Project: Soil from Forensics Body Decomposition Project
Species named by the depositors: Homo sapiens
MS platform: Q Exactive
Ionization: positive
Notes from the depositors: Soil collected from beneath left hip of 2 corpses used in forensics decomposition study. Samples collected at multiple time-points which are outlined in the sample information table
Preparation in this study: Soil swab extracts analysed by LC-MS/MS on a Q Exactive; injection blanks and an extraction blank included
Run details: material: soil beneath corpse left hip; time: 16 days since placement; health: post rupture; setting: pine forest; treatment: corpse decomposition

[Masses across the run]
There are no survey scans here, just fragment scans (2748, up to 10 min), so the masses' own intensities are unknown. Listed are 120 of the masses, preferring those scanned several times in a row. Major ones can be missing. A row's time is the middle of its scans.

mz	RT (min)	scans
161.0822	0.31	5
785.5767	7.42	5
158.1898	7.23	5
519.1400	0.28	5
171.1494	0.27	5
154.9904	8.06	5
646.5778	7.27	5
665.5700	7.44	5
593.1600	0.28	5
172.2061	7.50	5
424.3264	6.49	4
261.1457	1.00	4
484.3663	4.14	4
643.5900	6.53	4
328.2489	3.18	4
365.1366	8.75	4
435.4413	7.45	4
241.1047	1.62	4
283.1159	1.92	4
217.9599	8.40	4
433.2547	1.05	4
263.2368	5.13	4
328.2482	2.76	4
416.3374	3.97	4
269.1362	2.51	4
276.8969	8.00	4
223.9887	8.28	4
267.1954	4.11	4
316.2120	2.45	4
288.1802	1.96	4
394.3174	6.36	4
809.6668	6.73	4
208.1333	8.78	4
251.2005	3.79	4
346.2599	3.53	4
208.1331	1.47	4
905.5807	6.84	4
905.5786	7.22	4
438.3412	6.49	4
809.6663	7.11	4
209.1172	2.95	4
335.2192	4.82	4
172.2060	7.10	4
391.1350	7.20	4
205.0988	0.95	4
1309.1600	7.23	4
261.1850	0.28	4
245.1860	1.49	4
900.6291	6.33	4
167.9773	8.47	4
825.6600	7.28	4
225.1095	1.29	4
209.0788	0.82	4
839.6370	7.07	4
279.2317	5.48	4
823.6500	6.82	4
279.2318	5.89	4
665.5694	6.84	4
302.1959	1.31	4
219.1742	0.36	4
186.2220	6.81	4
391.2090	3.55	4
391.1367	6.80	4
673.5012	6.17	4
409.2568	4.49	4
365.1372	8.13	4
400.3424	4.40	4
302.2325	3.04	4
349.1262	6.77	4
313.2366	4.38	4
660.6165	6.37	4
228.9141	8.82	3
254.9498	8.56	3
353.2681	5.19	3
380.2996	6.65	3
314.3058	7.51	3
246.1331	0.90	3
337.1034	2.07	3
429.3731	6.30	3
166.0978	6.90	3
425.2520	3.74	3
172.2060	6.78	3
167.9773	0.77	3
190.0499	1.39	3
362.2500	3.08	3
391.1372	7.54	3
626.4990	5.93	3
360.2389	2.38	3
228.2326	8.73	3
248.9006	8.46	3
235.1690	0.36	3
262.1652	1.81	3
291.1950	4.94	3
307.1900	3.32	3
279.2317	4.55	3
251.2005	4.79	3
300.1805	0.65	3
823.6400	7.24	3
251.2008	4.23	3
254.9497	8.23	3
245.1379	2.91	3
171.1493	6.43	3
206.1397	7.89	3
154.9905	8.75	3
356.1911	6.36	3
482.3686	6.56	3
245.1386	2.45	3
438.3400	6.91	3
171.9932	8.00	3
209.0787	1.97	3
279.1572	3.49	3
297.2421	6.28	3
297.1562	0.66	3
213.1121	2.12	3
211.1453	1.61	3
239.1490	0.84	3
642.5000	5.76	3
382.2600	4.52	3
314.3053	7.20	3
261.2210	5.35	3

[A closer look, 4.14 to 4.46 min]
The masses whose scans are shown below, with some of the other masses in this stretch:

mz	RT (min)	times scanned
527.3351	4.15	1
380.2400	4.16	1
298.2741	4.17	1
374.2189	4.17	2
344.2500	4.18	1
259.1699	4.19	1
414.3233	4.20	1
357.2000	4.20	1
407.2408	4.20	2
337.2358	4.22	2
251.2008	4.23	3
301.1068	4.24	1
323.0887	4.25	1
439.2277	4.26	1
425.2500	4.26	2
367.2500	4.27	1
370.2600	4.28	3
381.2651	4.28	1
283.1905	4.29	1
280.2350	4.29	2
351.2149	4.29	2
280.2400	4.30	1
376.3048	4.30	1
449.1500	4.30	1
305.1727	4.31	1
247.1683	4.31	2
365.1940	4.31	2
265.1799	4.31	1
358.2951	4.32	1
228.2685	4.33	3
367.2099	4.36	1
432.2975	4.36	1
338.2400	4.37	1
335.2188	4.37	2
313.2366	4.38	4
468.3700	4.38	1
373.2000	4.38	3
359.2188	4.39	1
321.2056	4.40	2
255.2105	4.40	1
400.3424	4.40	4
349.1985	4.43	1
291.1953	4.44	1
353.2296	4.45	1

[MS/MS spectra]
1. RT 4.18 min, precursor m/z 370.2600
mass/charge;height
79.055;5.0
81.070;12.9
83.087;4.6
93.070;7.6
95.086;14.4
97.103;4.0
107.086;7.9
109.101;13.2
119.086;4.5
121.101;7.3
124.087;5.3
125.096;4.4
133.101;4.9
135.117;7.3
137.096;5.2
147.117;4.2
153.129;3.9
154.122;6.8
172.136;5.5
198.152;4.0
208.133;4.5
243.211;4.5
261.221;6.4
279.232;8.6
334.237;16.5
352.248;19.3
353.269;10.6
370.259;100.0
Best ion formula, uncertain: C20H36NO5+. A better scan would help confirm this. Confidence 0.55.
Peak assignments:
- 79.055 C6H7+
- 81.070 C6H9+
- 93.070 C7H9+
- 95.086 C7H11+
- 107.086 C8H11+
- 109.101 C8H13+
- 119.086 C9H11+
- 125.096 C8H13O+
- 137.096 C9H13O+
- 147.117 C11H15+
- 154.122 C9H16NO+
- 208.133 C12H18NO2+
- 243.211 C18H27+
- 261.221 C18H29O+
- 279.232 C18H31O2+
- 334.237 C20H32NO3+
- 352.248 C20H34NO4+
- 370.259 C20H36NO5+ (precursor)

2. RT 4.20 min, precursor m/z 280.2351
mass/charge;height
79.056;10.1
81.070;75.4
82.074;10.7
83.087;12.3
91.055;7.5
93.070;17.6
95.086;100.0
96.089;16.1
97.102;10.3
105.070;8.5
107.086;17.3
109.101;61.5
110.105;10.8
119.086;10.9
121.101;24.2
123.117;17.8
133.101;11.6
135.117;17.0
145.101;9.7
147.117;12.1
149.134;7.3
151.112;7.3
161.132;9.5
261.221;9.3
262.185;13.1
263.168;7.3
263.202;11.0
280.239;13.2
The ion is C18H31O2+. What was isolated is the M+1 isotope of that ion. Confidence 0.95.

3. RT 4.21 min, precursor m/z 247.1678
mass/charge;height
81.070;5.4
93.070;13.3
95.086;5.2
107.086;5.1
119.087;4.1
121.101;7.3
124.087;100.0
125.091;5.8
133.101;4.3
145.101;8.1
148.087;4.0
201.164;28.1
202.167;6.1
The ion is C16H23O2+.

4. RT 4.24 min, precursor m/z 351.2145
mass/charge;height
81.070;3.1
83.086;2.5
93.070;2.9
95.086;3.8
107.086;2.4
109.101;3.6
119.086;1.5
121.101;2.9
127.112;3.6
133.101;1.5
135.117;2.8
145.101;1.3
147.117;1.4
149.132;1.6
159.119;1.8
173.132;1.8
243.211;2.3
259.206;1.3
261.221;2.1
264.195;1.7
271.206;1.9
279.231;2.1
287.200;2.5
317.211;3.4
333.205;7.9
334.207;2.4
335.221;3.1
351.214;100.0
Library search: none. Formula: undetermined. Neutral losses: H2O to 333.205, CH2O2 + H2O to 287.200. Low-mass fragments fit 173.132 C13H17+, 149.132 C11H17+, 147.117 C11H15+, 145.101 C11H13+, 127.112 C8H15O+, 119.086 C9H11+, 109.101 C8H13+, 107.086 C8H11+, 95.086 C7H11+, 93.070 C7H9+, 83.086 C6H11+, 81.070 C6H9+.

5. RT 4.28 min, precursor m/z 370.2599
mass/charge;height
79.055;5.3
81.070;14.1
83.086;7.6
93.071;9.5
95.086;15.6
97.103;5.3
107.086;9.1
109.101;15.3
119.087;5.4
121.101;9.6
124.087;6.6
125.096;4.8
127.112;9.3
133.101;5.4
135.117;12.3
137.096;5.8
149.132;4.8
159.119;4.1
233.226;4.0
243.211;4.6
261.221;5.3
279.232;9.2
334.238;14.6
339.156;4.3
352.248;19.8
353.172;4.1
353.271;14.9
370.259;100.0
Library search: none. Ranked ion formulas (unconfirmed): C20H36NO5+, score 0.70. Top candidate: [M+H]+ of C20H35NO5. Assuming C20H36NO5+: peaks explained: 352.248 C20H34NO4+, 334.238 C20H32NO3+, 279.232 C18H31O2+, 261.221 C18H29O+, 243.211 C18H27+, 233.226 C17H29+, 149.132 C11H17+, 137.096 C9H13O+, 127.112 C8H15O+, 125.096 C8H13O+, 109.101 C8H13+, 107.086 C8H11+, 95.086 C7H11+, 83.086 C6H11+, 81.070 C6H9+, 79.055 C6H7+.

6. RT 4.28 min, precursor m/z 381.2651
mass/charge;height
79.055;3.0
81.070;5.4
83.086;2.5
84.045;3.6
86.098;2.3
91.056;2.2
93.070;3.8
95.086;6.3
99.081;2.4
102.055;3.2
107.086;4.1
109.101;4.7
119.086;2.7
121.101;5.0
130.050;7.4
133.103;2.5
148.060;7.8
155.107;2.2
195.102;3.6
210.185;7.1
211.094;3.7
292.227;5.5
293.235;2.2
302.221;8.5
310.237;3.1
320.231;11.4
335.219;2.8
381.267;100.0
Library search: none. Formula: undetermined. Low-mass fragments fit 155.107 C9H15O2+, 130.050 C5H8NO3+, 119.086 C9H11+, 109.101 C8H13+, 107.086 C8H11+, 102.055 C4H8NO2+, 99.081 C6H11O+, 95.086 C7H11+, 93.070 C7H9+, 84.045 C4H6NO+, 83.086 C6H11+, 81.070 C6H9+, 79.055 C6H7+. Possible markers: 84.045 (glutamate or glutamine fragment).

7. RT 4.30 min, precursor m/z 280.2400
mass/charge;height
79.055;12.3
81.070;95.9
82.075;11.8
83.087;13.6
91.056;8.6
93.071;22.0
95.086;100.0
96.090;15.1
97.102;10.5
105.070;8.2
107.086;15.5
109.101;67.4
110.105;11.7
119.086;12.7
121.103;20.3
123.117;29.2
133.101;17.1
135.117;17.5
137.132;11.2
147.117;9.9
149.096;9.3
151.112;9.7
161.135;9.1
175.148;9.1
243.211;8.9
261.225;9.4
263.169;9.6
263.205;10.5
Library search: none. Formula: undetermined. Low-mass fragments fit 151.112 C10H15O+, 149.096 C10H13O+, 147.117 C11H15+, 137.132 C10H17+, 123.117 C9H15+, 119.086 C9H11+, 109.101 C8H13+, 107.086 C8H11+, 105.070 C8H9+, 97.102 C7H13+, 95.086 C7H11+, 81.070 C6H9+, 79.055 C6H7+.

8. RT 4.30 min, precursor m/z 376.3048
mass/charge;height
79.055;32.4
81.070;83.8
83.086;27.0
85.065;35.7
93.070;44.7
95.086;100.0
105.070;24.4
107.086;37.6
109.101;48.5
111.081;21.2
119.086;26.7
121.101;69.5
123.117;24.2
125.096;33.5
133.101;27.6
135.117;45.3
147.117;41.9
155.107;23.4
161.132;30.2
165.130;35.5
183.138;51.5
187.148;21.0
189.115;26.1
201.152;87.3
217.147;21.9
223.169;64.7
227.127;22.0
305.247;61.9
Best ion formula, uncertain: C20H42NO5+. Confidence 0.78.
Peak assignments:
- 79.055 C6H7+
- 81.070 C6H9+
- 83.086 C6H11+
- 85.065 C5H9O+
- 93.070 C7H9+
- 95.086 C7H11+
- 105.070 C8H9+
- 107.086 C8H11+
- 109.101 C8H13+
- 111.081 C7H11O+
- 119.086 C9H11+
- 123.117 C9H15+
- 125.096 C8H13O+
- 147.117 C11H15+
- 155.107 C9H15O2+
- 161.132 C12H17+
- 183.138 C11H19O2+
- 187.148 C14H19+
- 201.152 C14H19N+•
- 305.247 C20H33O2+

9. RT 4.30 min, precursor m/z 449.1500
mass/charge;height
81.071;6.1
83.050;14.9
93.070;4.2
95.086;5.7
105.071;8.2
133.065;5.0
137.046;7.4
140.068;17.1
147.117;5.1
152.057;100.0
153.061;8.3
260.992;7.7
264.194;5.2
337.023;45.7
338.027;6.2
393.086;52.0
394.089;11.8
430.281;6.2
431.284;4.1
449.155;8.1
Best ion formula, uncertain: C19H31O8P2+. A better scan would help confirm this.

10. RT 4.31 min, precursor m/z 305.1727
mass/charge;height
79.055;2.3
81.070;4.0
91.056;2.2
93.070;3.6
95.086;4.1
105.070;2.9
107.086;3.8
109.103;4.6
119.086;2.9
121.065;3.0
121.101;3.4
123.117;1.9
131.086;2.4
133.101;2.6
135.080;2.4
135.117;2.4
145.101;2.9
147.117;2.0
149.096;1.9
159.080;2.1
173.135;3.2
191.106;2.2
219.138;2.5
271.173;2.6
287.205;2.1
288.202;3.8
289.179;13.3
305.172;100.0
Best ion formula, uncertain: C16H26NaO4+. Another ion of the same compound would help confirm this. Confidence 0.67.
Peak assignments:
- 79.055 C6H7+
- 81.070 C6H9+
- 93.070 C7H9+
- 95.086 C7H11+
- 105.070 C8H9+
- 107.086 C8H11+
- 119.086 C9H11+
- 121.065 C8H9O+
- 123.117 C9H15+
- 131.086 C10H11+
- 135.080 C9H11O+
- 145.101 C11H13+
- 147.117 C11H15+
- 149.096 C10H13O+
- 159.080 C11H11O+
- 191.106 C12H15O2+
- 219.138 C14H19O2+
- 305.172 C16H26NaO4+ (precursor)

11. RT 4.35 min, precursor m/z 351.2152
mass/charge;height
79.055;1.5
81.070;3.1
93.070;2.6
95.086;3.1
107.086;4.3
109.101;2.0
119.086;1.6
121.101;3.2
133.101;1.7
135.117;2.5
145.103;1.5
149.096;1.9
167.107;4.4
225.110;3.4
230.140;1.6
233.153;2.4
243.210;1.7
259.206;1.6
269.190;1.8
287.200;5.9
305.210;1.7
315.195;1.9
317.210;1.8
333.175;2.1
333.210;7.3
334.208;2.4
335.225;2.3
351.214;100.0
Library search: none. Formula: undetermined. Neutral losses: 2 H2O to 315.195, CH2O2 to 305.210, CH2O2 + H2O to 287.200. Low-mass fragments fit 149.096 C10H13O+, 119.086 C9H11+, 109.101 C8H13+, 107.086 C8H11+, 95.086 C7H11+, 93.070 C7H9+, 81.070 C6H9+, 79.055 C6H7+.

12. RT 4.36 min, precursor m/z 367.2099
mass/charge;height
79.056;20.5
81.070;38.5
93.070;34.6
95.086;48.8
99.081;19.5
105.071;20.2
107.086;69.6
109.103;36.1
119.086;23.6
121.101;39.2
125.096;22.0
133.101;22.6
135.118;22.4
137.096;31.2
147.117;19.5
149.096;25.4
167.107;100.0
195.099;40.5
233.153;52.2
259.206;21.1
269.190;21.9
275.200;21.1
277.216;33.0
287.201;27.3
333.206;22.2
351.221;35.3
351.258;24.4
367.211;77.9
Best ion formula, uncertain: C18H32NaO6+. Another ion of the same compound would help confirm this. Confidence 0.89.
Peak assignments:
- 81.070 C6H9+
- 93.070 C7H9+
- 95.086 C7H11+
- 99.081 C6H11O+
- 107.086 C8H11+
- 119.086 C9H11+
- 125.096 C8H13O+
- 137.096 C9H13O+
- 147.117 C11H15+
- 149.096 C10H13O+
- 167.107 C10H15O2+
- 195.099 C9H16NaO3+
- 233.153 C15H21O2+
- 275.200 C18H27O2+
- 367.211 C18H32NaO6+ (precursor)

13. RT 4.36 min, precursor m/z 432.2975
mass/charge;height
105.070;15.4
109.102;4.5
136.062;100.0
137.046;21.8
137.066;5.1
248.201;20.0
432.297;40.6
C23H38N5O3+; most likely C23H37N5O3 as [M+H]+. No structure assigned. Confidence 0.89.
Ranked candidates for C23H37N5O3 [M+H]+:
- 10-(6-aminopurin-9-yl)-8-oxooctadecanoic acid, CCCCCCCCC(CC(=O)CCCCCCC(=O)O)n1cnc2c(N)ncnc21, p=6%
- O=C(O)CCCCCCCCCCCCCCCCC(=O)Nc1ncnc2nc[nH]c12 (in silico), p=6%
- 9-(6-aminopurin-9-yl)-8-oxooctadecanoic acid, CCCCCCCCCC(C(=O)CCCCCCC(=O)O)n1cnc2c(N)ncnc21, p=3%
- none of these, p=85%
Peak assignments:
- 105.070 C8H9+
- 109.102 C8H13+
- 136.062 C5H6N5+
- 137.046 C5H5N4O+
- 248.201 C16H26NO+
- 432.297 C23H38N5O3+ (precursor)

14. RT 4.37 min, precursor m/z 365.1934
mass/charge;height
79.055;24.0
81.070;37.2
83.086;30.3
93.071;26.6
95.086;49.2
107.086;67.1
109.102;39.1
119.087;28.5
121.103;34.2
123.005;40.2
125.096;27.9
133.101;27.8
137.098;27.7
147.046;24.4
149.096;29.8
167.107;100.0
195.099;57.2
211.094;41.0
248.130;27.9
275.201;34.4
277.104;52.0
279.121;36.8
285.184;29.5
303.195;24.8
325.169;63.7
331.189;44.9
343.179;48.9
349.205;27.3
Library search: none. Formula: undetermined. Low-mass fragments fit 149.096 C10H13O+, 125.096 C8H13O+, 109.102 C8H13+, 107.086 C8H11+, 95.086 C7H11+, 83.086 C6H11+, 81.070 C6H9+, 79.055 C6H7+.

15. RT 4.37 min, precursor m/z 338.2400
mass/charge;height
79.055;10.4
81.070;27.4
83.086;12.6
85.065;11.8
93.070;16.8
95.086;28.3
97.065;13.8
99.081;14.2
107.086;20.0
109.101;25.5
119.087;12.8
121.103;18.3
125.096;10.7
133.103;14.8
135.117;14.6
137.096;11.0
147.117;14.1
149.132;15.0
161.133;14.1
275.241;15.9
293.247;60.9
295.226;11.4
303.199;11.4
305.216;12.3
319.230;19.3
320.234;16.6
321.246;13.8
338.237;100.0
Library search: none. Formula: undetermined. Low-mass fragments fit 137.096 C9H13O+, 125.096 C8H13O+, 109.101 C8H13+, 107.086 C8H11+, 99.081 C6H11O+, 97.065 C6H9O+, 95.086 C7H11+, 93.070 C7H9+, 85.065 C5H9O+, 83.086 C6H11+, 81.070 C6H9+, 79.055 C6H7+.

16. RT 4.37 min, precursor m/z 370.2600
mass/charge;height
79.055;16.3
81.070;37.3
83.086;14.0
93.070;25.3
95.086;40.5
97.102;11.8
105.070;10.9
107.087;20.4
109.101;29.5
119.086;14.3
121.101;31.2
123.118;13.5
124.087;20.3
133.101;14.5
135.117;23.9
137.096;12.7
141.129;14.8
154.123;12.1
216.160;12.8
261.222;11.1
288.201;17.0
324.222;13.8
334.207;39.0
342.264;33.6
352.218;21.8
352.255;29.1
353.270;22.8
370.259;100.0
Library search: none. Formula: undetermined. Low-mass fragments fit 154.123 C9H16NO+, 137.096 C9H13O+, 124.087 C6H10N3+, 119.086 C9H11+, 109.101 C8H13+, 105.070 C8H9+, 97.102 C7H13+, 95.086 C7H11+, 93.070 C7H9+, 83.086 C6H11+, 81.070 C6H9+, 79.055 C6H7+.

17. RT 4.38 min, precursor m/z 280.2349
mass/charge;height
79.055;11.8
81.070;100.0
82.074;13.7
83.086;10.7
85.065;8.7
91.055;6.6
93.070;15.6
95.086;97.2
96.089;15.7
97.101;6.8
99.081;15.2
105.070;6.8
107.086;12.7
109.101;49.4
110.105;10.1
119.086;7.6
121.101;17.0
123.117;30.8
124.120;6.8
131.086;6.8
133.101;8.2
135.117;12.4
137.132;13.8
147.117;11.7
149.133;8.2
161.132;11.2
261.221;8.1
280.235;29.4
Best ion formula, uncertain: C18H31O2+. What was isolated is the M+1 isotope of that ion. Confidence 0.84.

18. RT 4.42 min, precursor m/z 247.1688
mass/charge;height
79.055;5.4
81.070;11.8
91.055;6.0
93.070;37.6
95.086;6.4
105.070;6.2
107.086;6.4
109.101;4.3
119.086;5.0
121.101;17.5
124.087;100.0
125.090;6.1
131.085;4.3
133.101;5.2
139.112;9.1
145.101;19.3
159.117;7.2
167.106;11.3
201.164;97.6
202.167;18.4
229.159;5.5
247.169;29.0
The ion is C16H23O2+. Confidence 1.00.
Peak assignments:
- 79.055 C6H7+
- 81.070 C6H9+
- 91.055 C7H7+
- 93.070 C7H9+
- 95.086 C7H11+
- 105.070 C8H9+
- 107.086 C8H11+
- 109.101 C8H13+
- 119.086 C9H11+
- 131.085 C10H11+
- 139.112 C9H15O+
- 145.101 C11H13+
- 159.117 C12H15+
- 167.106 C10H15O2+
- 201.164 C15H21+
- 229.159 C16H21O+
- 247.169 C16H23O2+ (precursor)

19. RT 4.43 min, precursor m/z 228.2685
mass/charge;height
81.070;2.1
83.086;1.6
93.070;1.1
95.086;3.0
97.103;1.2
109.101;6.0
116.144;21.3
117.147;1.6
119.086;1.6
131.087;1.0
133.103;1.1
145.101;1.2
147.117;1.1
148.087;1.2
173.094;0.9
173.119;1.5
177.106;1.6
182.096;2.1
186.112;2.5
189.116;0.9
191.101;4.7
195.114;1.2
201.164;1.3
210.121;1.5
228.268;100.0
The ion is C15H34N+. A better scan would help confirm this. Confidence 0.95.
Peak assignments:
- 83.086 C6H11+
- 116.144 C7H18N+
- 228.268 C15H34N+ (precursor)

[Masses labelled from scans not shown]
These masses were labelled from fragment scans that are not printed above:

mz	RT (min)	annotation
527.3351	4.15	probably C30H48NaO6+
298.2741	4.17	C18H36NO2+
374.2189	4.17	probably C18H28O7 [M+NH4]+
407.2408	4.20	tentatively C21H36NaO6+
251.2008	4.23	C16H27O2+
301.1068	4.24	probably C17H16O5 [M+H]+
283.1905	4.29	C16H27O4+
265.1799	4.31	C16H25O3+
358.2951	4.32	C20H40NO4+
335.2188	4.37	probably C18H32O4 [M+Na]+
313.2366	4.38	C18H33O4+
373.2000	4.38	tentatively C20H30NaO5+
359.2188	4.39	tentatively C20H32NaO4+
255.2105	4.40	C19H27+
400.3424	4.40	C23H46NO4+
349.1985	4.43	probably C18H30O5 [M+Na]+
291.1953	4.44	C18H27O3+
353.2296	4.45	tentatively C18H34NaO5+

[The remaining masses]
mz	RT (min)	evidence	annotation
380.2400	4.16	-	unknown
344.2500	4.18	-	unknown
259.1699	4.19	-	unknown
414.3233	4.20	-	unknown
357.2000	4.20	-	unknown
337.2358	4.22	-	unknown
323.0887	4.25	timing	probably [M+Na]+ of the molecule that gives 301.1068 (C17H16O5)
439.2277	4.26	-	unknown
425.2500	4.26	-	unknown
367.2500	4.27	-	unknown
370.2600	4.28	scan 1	tentatively C20H36NO5+
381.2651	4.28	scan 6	unknown
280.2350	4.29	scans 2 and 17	perhaps an isotope peak of C18H31O2+
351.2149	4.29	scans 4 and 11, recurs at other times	unknown (perhaps background, or a peak's tail)
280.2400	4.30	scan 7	unknown
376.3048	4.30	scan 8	tentatively C20H42NO5+
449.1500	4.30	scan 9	tentatively C19H31O8P2+
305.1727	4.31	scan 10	tentatively C16H26NaO4+
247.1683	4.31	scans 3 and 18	probably C16H23O2+
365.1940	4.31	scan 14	unknown
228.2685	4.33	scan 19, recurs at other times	probably C15H34N+ (perhaps background, or a peak's tail)
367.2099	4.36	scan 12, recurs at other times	tentatively C18H32NaO6+ (perhaps background, or a peak's tail)
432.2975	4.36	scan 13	probably C23H37N5O3 [M+H]+
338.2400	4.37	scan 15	unknown
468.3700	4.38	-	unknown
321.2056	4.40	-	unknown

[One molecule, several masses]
- At 4.24 min, 2 masses probably come from one molecule, C17H16O5: 301.1068 [M+H]+ and 323.0887 [M+Na]+.